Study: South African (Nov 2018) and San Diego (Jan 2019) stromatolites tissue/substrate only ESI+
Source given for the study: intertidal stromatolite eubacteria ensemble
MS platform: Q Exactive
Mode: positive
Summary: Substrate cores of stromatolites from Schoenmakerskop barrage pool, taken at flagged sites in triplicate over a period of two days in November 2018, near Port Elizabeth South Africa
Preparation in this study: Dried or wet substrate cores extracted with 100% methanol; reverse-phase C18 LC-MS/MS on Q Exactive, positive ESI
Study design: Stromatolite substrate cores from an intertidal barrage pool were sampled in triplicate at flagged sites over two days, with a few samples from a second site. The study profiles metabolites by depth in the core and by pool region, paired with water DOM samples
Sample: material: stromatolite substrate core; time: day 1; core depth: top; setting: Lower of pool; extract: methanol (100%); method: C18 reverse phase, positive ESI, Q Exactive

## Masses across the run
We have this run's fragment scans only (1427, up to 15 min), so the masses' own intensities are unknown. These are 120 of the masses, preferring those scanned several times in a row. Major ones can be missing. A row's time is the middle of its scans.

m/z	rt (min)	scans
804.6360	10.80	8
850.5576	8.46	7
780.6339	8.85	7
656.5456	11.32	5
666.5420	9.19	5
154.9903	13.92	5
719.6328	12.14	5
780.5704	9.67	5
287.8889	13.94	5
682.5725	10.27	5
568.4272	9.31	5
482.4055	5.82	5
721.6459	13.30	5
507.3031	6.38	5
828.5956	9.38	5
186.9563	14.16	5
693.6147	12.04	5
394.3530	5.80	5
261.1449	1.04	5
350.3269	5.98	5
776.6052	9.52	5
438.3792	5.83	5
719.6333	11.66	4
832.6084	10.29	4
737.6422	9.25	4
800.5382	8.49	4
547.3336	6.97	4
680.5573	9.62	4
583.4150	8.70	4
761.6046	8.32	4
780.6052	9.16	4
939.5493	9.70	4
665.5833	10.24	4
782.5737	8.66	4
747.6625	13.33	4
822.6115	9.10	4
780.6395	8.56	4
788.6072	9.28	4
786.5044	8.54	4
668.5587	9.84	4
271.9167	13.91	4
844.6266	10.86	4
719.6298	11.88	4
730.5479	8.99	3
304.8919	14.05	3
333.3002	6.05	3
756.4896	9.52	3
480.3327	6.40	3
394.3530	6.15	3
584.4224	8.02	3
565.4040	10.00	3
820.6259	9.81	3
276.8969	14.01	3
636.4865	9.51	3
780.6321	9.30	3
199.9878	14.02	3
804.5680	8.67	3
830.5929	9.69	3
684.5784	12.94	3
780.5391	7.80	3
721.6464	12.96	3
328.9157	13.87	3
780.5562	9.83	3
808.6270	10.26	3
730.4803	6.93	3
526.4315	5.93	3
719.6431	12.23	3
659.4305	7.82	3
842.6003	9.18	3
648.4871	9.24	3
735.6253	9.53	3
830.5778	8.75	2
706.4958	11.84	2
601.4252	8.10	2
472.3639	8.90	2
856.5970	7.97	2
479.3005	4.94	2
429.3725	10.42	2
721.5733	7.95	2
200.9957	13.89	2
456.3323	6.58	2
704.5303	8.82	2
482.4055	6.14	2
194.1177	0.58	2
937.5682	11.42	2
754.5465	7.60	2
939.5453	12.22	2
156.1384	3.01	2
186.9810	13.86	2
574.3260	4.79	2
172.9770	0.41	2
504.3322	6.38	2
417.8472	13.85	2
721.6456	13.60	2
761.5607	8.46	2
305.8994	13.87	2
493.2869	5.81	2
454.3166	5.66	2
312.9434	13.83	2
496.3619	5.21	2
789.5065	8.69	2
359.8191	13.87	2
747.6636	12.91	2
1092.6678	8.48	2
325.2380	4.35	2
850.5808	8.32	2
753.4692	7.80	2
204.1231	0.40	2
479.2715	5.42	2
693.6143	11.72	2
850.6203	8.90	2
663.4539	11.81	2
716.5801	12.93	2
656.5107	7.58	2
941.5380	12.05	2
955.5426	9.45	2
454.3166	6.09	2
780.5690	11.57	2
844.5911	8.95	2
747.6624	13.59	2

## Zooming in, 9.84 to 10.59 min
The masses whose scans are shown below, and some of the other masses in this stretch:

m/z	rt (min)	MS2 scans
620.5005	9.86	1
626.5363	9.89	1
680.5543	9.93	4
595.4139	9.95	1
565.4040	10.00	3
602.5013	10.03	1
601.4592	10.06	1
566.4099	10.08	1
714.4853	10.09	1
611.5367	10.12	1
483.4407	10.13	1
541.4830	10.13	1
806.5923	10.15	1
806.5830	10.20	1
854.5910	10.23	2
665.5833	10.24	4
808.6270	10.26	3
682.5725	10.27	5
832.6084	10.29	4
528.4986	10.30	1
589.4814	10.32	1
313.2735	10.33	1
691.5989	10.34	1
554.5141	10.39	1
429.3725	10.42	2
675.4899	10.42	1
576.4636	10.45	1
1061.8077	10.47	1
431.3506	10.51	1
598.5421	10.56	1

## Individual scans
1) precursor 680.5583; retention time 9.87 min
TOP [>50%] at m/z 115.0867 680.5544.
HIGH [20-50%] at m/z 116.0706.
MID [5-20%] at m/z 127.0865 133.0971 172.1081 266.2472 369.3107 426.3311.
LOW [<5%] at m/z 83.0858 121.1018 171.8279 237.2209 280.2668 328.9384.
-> Ion formula probably C39H74N3O6+. (p = 0.58).
Fragment ions: 680.5544 precursor; 426.3311 C23H44N3O4+; 369.3107 C21H41N2O3+; 266.2472 C17H32NO+; 237.2209 C16H29O+; 172.1081 C7H14N3O2+; 133.0971 C5H13N2O2+; 127.0865 C6H11N2O+; 116.0706 C5H10NO2+; 115.0867 C5H11N2O+

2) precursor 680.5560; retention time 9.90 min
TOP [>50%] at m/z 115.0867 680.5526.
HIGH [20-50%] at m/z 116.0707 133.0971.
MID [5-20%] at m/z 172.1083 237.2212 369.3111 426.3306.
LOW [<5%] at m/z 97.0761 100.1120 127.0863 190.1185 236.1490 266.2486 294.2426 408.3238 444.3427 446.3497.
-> By mass alone: 133.0971 C5H13N2O2+, 116.0707 C5H10NO2+, 115.0867 C5H11N2O+.

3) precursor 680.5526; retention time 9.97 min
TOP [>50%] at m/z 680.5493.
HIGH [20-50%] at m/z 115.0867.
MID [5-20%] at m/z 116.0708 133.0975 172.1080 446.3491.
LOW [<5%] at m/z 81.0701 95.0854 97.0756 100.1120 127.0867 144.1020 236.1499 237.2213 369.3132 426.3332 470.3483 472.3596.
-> By mass alone: 172.1080 C7H14N3O2+, 144.1020 C7H14NO2+, 133.0975 C5H13N2O2+, 127.0867 C6H11N2O+, 116.0708 C5H10NO2+, 115.0867 C5H11N2O+, 100.1120 C6H14N+.

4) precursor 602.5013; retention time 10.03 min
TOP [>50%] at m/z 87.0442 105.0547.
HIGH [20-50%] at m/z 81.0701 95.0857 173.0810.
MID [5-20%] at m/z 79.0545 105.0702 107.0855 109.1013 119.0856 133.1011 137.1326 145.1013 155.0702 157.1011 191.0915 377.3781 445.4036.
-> Candidate ion formulas, none certain: C34H68NO7+, score 0.52. If C34H68NO7+: assigned product ions: 377.3781 C26H49O+, 191.0915 C8H15O5+, 173.0810 C8H13O4+, 157.1011 C12H13+, 155.0702 C8H11O3+, 145.1013 C11H13+, 137.1326 C10H17+, 133.1011 C10H13+, 119.0856 C9H11+, 109.1013 C8H13+, 107.0855 C8H11+, 105.0702 C8H9+, 105.0547 C4H9O3+, 95.0857 C7H11+, 87.0442 C4H7O2+, 81.0701 C6H9+, 79.0545 C6H7+.

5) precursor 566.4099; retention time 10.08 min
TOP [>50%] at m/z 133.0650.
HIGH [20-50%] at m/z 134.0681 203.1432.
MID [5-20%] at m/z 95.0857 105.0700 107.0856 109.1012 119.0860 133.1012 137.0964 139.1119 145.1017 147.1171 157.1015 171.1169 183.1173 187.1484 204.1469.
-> [M+H]+ of C40H52O2; best candidate, uncertain: Canthaxanthin (Euglenanone), CC(C=CC=C(C)C=CC1=C(C)C(=O)CCC1(C)C)=CC=CC=C(C)C=CC=C(C)C=CC1=C(C)C(=O)CCC1(C)C. What was isolated is the M+1 isotope of that ion. (p = 0.54)

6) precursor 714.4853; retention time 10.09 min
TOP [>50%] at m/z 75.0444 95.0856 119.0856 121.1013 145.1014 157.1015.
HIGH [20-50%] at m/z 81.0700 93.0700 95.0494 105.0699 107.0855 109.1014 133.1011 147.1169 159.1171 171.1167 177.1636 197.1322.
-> Candidate ion formulas, none certain: C42H69NO6P+, score 0.35. By mass alone: 171.1167 C13H15+, 159.1171 C12H15+, 157.1015 C12H13+, 147.1169 C11H15+, 145.1014 C11H13+, 133.1011 C10H13+, 121.1013 C9H13+, 119.0856 C9H11+, 109.1014 C8H13+, 107.0855 C8H11+, 105.0699 C8H9+, 95.0856 C7H11+, 95.0494 C6H7O+, 93.0700 C7H9+, 81.0700 C6H9+, 75.0444 C3H7O2+.

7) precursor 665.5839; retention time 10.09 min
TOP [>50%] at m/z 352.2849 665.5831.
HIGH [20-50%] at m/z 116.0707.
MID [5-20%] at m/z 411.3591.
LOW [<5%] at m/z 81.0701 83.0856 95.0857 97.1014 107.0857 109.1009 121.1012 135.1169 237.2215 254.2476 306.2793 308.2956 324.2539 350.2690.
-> Ion formula probably C40H77N2O5+. (p = 0.58).
Chance of each structure for C40H76N2O5 [M+H]+: CCCCCCC=CCCCCCCCC(=O)OC(CCCCCCCCCC)CCCCCCCC(=O)NC(CCCN)C(=O)O, p=0.15; CCCCCCCCCCCCCC(CC(=O)NC(CCCN)C(=O)O)OC(=O)CCCCCCCCCC1CC1CCCCCC, p=0.08; CCCCCCCCCC=CCCCCCCCC(=O)OC(CCCCCCCC)CCCCCCC(=O)NC(CCCN)C(=O)O, p=0.06; none of these, p=0.71
Fragment ions: 665.5831 precursor; 411.3591 C24H47N2O3+; 352.2849 C21H38NO3+; 324.2539 C19H34NO3+; 308.2956 C20H38NO+; 306.2793 C20H36NO+; 237.2215 C16H29O+; 135.1169 C10H15+; 121.1012 C9H13+; 116.0707 C5H10NO2+; 97.1014 C7H13+; 95.0857 C7H11+; 83.0856 C6H11+; 81.0701 C6H9+

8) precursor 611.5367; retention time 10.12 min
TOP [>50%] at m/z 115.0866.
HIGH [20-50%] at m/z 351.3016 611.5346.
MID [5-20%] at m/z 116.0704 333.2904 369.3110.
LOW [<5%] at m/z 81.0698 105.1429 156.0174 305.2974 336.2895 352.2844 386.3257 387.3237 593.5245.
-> C36H71N2O5+; most likely C36H70N2O5 as [M+H]+. No structure assigned. (p = 0.97). Class: Carboxylic acids and derivatives.
Chance of each structure for C36H70N2O5 [M+H]+: CCCCCCCCCCCCCC(CC(=O)NC(CCCN)C(=O)O)OC(=O)CCCCCCCCCCCC(C)C (in silico), p=0.08; CCCCCCCCCCCCCCC(=O)OC(CCCCCCCCCCCCC)CC(=O)NC(CCCN)C(=O)O (in silico), p=0.03; CC(C)CCCCCCCCCCCC(=O)OC(CCCCCCCCCCC(C)C)CC(=O)NC(CCCN)C(=O)O (in silico), p=0.03; none of these, p=0.86
Fragment ions: 611.5346 precursor; 593.5245 C36H69N2O4+ loss of H2O; 387.3237 C21H43N2O4+; 369.3110 C21H41N2O3+; 352.2844 C21H38NO3+; 351.3016 C21H39N2O2+; 333.2904 C21H37N2O+; 116.0704 C5H10NO2+; 115.0866 C5H11N2O+

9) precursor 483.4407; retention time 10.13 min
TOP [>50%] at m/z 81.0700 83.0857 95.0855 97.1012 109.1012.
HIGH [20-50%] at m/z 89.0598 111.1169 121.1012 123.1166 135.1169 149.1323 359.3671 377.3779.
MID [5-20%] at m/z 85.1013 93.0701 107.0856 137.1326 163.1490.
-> C30H59O4+; most likely C30H58O4 as [M+H]+. No structure assigned. (p = 0.87). Class: Glycerolipids.
Fragment ions: 377.3779 C26H49O+; 163.1490 C12H19+; 149.1323 C11H17+; 137.1326 C10H17+; 135.1169 C10H15+; 123.1166 C9H15+; 121.1012 C9H13+; 111.1169 C8H15+; 109.1012 C8H13+; 107.0856 C8H11+; 97.1012 C7H13+; 95.0855 C7H11+; 93.0701 C7H9+; 85.1013 C6H13+; 83.0857 C6H11+; 81.0700 C6H9+

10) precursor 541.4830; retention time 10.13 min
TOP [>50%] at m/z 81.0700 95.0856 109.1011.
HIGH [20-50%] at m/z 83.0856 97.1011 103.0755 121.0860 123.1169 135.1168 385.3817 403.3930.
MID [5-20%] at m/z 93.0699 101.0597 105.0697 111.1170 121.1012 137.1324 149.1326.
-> Ion formula probably C33H65O5+. This ion alone may not settle the call. (p = 0.78).
Fragment ions: 149.1326 C11H17+; 137.1324 C10H17+; 135.1168 C10H15+; 123.1169 C9H15+; 121.1012 C9H13+; 121.0860 C5H13O3+; 111.1170 C8H15+; 109.1011 C8H13+; 105.0697 C8H9+; 103.0755 C5H11O2+; 101.0597 C5H9O2+; 97.1011 C7H13+; 95.0856 C7H11+; 93.0699 C7H9+; 83.0856 C6H11+; 81.0700 C6H9+

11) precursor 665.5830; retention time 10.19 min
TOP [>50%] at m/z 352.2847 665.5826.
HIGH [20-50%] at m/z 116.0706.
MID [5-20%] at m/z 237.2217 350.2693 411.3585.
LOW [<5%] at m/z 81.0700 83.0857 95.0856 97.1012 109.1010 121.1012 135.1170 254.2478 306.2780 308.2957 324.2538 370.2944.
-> Ion formula probably C40H77N2O5+. (p = 0.58).
Chance of each structure for C40H76N2O5 [M+H]+: CCCCCCC=CCCCCCCCC(=O)OC(CCCCCCCCCC)CCCCCCCC(=O)NC(CCCN)C(=O)O, p=0.15; CCCCCCCCCCCCCC(CC(=O)NC(CCCN)C(=O)O)OC(=O)CCCCCCCCCC1CC1CCCCCC, p=0.08; CCCCCCCCCC=CCCCCCCCC(=O)OC(CCCCCCCC)CCCCCCC(=O)NC(CCCN)C(=O)O, p=0.06; none of these, p=0.71
Fragment ions: 665.5826 precursor; 411.3585 C24H47N2O3+; 352.2847 C21H38NO3+; 350.2693 C21H36NO3+; 324.2538 C19H34NO3+; 306.2780 C20H36NO+; 237.2217 C16H29O+; 135.1170 C10H15+; 121.1012 C9H13+; 116.0706 C5H10NO2+; 97.1012 C7H13+; 95.0856 C7H11+; 83.0857 C6H11+; 81.0700 C6H9+

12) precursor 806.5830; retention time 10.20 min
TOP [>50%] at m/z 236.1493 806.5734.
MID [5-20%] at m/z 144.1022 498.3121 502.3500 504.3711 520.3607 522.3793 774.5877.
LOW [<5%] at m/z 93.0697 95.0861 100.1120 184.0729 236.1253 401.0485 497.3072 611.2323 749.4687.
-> By mass alone: 144.1022 C7H14NO2+, 100.1120 C6H14N+, 95.0861 C7H11+, 93.0697 C7H9+.

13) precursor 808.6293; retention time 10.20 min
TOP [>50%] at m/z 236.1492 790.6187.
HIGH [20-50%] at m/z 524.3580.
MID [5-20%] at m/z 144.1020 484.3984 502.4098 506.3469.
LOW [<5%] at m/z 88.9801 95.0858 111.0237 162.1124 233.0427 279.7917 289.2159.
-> Neutral losses: H2O to 790.6187. By mass alone: 144.1020 C7H14NO2+.

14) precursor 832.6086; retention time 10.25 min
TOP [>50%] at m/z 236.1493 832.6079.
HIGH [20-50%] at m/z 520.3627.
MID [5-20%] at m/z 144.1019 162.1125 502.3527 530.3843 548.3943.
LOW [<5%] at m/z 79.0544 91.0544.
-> DGTS 42:10, C52H81NO7, [M+H]+; DGTS or DGTA betaine lipid by its class-specific fragments. Sum composition; the individual chains are not resolved.
Fragment ions: 832.6079 precursor; 548.3943 C32H54NO6+; 530.3843 C32H52NO5+; 520.3627 C30H50NO6+; 502.3527 C30H48NO5+; 236.1493 C10H22NO5+; 162.1125 C7H16NO3+; 144.1019 C7H14NO2+

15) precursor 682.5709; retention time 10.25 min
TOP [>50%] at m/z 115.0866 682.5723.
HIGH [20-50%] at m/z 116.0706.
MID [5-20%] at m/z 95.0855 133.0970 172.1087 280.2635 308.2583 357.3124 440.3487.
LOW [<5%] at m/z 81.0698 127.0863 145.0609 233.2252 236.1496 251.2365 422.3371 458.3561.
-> C39H76N3O6+; most likely C39H75N3O6 as [M+H]+. No structure assigned. (p = 0.90). Class: Carboxylic acids and derivatives.
Chance of each structure for C39H75N3O6 [M+H]+: CC(C)CCCCCCCCCCCC(=O)OC(CCCCCCCCCCCC(C)C)CC(=O)NCC(=O)NC(CCCN)C(=O)O (in silico), p=0.21; none of these, p=0.79
Fragment ions: 682.5723 precursor; 440.3487 C24H46N3O4+; 422.3371 C24H44N3O3+; 357.3124 C20H41N2O3+; 308.2583 C19H34NO2+; 280.2635 C18H34NO+; 172.1087 C7H14N3O2+; 145.0609 C5H9N2O3+; 133.0970 C5H13N2O2+; 127.0863 C6H11N2O+; 116.0706 C5H10NO2+; 115.0866 C5H11N2O+; 95.0855 C7H11+

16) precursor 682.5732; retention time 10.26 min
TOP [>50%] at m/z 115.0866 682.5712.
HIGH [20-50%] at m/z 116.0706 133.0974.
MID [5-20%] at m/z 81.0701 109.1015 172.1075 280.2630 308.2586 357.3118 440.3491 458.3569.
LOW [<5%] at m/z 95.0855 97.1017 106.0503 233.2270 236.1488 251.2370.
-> C39H76N3O6+; most likely C39H75N3O6 as [M+H]+. No structure assigned. (p = 0.89). Class: Carboxylic acids and derivatives.
Chance of each structure for C39H75N3O6 [M+H]+: CC(C)CCCCCCCCCCCC(=O)OC(CCCCCCCCCCCC(C)C)CC(=O)NCC(=O)NC(CCCN)C(=O)O (in silico), p=0.21; none of these, p=0.79
Fragment ions: 682.5712 precursor; 458.3569 C24H48N3O5+; 440.3491 C24H46N3O4+; 357.3118 C20H41N2O3+; 308.2586 C19H34NO2+; 280.2630 C18H34NO+; 233.2270 C17H29+; 172.1075 C7H14N3O2+; 133.0974 C5H13N2O2+; 116.0706 C5H10NO2+; 115.0866 C5H11N2O+; 109.1015 C8H13+; 95.0855 C7H11+; 81.0701 C6H9+

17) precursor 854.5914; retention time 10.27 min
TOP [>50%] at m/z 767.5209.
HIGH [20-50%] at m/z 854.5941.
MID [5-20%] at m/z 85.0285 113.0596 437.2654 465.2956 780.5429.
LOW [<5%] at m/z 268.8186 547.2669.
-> Elutes with scan 14, and the two masses fit one molecule, C52H81NO7, as [M+H]+ there and [M+Na]+ here. That would make the ion C52H81NNaO7+.
Fragment ions: 854.5941 precursor; 465.2956 C28H42NaO4+; 437.2654 C26H38NaO4+; 113.0596 C6H9O2+; 85.0285 C4H5O2+

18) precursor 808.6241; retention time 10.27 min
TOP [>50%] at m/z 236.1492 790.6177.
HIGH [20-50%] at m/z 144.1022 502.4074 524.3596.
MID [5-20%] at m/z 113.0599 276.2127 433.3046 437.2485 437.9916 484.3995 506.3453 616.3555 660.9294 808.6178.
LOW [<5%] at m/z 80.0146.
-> By mass alone: 144.1022 C7H14NO2+, 113.0599 C6H9O2+.

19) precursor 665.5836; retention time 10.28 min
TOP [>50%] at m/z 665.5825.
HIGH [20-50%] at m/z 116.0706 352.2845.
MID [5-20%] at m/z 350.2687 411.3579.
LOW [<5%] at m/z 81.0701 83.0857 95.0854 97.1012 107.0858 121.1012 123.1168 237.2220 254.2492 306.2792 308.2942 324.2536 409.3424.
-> Ion formula probably C40H77N2O5+. (p = 0.58).
Chance of each structure for C40H76N2O5 [M+H]+: CCCCCCC=CCCCCCCCC(=O)OC(CCCCCCCCCC)CCCCCCCC(=O)NC(CCCN)C(=O)O, p=0.15; CCCCCCCCCCCCCC(CC(=O)NC(CCCN)C(=O)O)OC(=O)CCCCCCCCCC1CC1CCCCCC, p=0.08; CCCCCCCCCC=CCCCCCCCC(=O)OC(CCCCCCCC)CCCCCCC(=O)NC(CCCN)C(=O)O, p=0.06; none of these, p=0.71
Fragment ions: 665.5825 precursor; 411.3579 C24H47N2O3+; 409.3424 C24H45N2O3+; 352.2845 C21H38NO3+; 350.2687 C21H36NO3+; 324.2536 C19H34NO3+; 308.2942 C20H38NO+; 306.2792 C20H36NO+; 237.2220 C16H29O+; 121.1012 C9H13+; 116.0706 C5H10NO2+; 97.1012 C7H13+; 95.0854 C7H11+; 83.0857 C6H11+; 81.0701 C6H9+

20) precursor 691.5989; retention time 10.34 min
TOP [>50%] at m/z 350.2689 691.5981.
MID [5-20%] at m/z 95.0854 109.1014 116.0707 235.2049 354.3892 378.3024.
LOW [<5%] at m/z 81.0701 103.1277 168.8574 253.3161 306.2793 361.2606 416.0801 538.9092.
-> Candidate ion formulas, none certain: C42H79N2O5+, score 0.28. By mass alone: 116.0707 C5H10NO2+, 109.1014 C8H13+, 95.0854 C7H11+, 81.0701 C6H9+.

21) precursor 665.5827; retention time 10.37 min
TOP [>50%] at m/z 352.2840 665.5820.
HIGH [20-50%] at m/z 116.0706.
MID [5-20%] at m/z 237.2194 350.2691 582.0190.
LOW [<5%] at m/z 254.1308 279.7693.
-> Ion formula probably C40H77N2O5+. (p = 0.67).
Fragment ions: 665.5820 precursor; 352.2840 C21H38NO3+; 350.2691 C21H36NO3+; 116.0706 C5H10NO2+

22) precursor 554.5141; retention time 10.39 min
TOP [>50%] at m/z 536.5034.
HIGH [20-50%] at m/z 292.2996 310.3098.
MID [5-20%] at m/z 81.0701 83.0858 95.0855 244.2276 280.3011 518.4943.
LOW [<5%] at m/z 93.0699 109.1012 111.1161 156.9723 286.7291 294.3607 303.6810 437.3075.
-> A weak lead: Cer 34:1;O3, C34H67NO4, [M+H]+. (p = 0.68).
Fragment ions: 536.5034 C34H66NO3+ loss of H2O; 518.4943 C34H64NO2+ loss of 2 H2O; 310.3098 C20H40NO+; 292.2996 C20H38N+; 280.3011 C19H38N+; 244.2276 C14H30NO2+; 111.1161 C8H15+; 109.1012 C8H13+; 95.0855 C7H11+; 93.0699 C7H9+; 83.0858 C6H11+; 81.0701 C6H9+

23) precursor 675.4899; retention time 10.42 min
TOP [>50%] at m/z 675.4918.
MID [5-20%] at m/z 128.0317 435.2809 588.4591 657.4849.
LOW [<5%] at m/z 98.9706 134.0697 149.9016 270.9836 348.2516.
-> C37H68N2NaO7+; most likely C37H68N2O7 as [M+Na]+. No structure assigned. (p = 0.97). Class: Carboxylic acids and derivatives.
Chance of each structure for C37H68N2O7 [M+Na]+: CC(C)CCCCCCCC=CCCC(=O)OC(CCCCCCCCCCCC(C)C)CC(=O)NCC(=O)NC(CO)C(=O)O, p=0.48; CCCCCC=CCCCCCCCC(=O)OC(CCCCCCCC)CCCCCCCC(=O)NCC(=O)NC(CO)C(=O)O, p=0.12; none of these, p=0.40
Fragment ions: 675.4918 precursor; 657.4849 C37H66N2NaO6+ loss of H2O; 588.4591 C34H63NNaO5+ loss of C3H5NO2; 435.2809 C22H40N2NaO5+; 128.0317 C3H7NNaO3+

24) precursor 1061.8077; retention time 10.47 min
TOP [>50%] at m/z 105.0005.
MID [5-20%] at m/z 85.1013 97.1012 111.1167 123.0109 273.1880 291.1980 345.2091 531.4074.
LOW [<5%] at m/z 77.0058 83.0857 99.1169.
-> Ion formula probably C60H117O10S2+. (p = 0.58).
Fragment ions: 345.2091 C18H33O4S+; 291.1980 C15H31O3S+; 273.1880 C15H29O2S+; 123.0109 C3H7O3S+; 111.1167 C8H15+; 105.0005 C3H5O2S+; 97.1012 C7H13+; 85.1013 C6H13+; 77.0058 C2H5OS+

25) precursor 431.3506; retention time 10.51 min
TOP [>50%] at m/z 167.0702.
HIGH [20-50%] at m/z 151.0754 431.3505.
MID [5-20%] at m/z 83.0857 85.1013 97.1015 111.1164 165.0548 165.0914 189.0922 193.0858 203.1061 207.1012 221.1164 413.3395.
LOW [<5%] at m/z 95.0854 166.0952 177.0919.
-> C28H47O3+; most likely C28H46O3 as [M+H]+. No structure assigned. (p = 0.74).
Chance of each structure for C28H46O3 [M+H]+: CC(=CCC1=C(O)C(C)=C(C)C(=O)C1=O)CCCC(C)CCCC(C)CCCC(C)C, p=0.25; CC1=C(C)C2=C(CCC(C)(CCCC(C)CCCC(C)CCCC(C)C)O2)C(=O)C1=O, p=0.19; 2-hexadecyl-2,7,8-trimethyl-3,4-dihydrochromene-5,6-dione, CCCCCCCCCCCCCCCCC1(C)CCC2=C(O1)C(C)=C(C)C(=O)C2=O, p=0.03; none of these, p=0.53
Fragment ions: 431.3505 precursor; 413.3395 C28H45O2+ loss of H2O; 221.1164 C13H17O3+; 207.1012 C12H15O3+; 203.1061 C13H15O2+; 193.0858 C11H13O3+; 167.0702 C9H11O3+; 165.0914 C10H13O2+; 165.0548 C9H9O3+; 151.0754 C9H11O2+; 111.1164 C8H15+; 97.1015 C7H13+; 95.0854 C7H11+; 85.1013 C6H13+; 83.0857 C6H11+

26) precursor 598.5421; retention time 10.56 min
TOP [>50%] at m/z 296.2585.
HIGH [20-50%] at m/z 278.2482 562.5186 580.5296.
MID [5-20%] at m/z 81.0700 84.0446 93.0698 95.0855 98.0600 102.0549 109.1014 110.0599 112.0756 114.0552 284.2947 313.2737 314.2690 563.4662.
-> A weak lead: Cer 36:1;O4, C36H71NO5, [M+H]+. (p = 0.83).
Fragment ions: 580.5296 C36H70NO4+ loss of H2O; 562.5186 C36H68NO3+ loss of 2 H2O; 314.2690 C18H36NO3+; 313.2737 C19H37O3+; 296.2585 C18H34NO2+; 284.2947 C18H38NO+; 278.2482 C18H32NO+; 114.0552 C5H8NO2+; 112.0756 C6H10NO+; 110.0599 C6H8NO+; 109.1014 C8H13+; 102.0549 C4H8NO2+; 98.0600 C5H8NO+; 95.0855 C7H11+; 93.0698 C7H9+; 84.0446 C4H6NO+; 81.0700 C6H9+

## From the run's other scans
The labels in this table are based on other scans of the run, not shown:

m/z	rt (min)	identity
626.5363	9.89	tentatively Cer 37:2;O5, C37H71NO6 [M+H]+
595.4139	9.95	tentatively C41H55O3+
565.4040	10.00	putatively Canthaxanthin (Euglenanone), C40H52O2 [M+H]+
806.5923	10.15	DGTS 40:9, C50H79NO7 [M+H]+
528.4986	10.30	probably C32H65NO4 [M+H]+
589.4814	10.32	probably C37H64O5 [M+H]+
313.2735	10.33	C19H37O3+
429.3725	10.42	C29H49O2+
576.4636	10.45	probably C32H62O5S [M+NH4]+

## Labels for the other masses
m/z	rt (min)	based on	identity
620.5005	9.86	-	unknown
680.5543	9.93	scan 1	tentatively C39H74N3O6+
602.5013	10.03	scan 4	unknown
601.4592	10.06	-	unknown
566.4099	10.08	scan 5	perhaps an isotope peak of C40H53O2+
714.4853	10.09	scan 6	unknown
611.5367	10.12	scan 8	probably C36H70N2O5 [M+H]+
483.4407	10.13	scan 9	probably C30H58O4 [M+H]+
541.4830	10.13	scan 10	tentatively C33H65O5+
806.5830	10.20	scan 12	unknown
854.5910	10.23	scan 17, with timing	probably [M+Na]+ of the molecule that gives 832.6084 (DGTS 42:10)
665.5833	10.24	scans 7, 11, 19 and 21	tentatively C40H77N2O5+
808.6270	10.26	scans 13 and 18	unknown
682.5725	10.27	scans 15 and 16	probably C39H75N3O6 [M+H]+
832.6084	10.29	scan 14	DGTS 42:10, C52H81NO7 [M+H]+
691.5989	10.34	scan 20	unknown
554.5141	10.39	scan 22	tentatively Cer 34:1;O3, C34H67NO4 [M+H]+
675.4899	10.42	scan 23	probably C37H68N2O7 [M+Na]+
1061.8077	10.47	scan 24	tentatively C60H117O10S2+
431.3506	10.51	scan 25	probably C28H46O3 [M+H]+
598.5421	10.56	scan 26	tentatively Cer 36:1;O4, C36H71NO5 [M+H]+

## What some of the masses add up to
- At 10.29 min, 2 masses probably come from one molecule, DGTS 42:10 (C52H81NO7): 832.6084 [M+H]+ and 854.5910 [M+Na]+.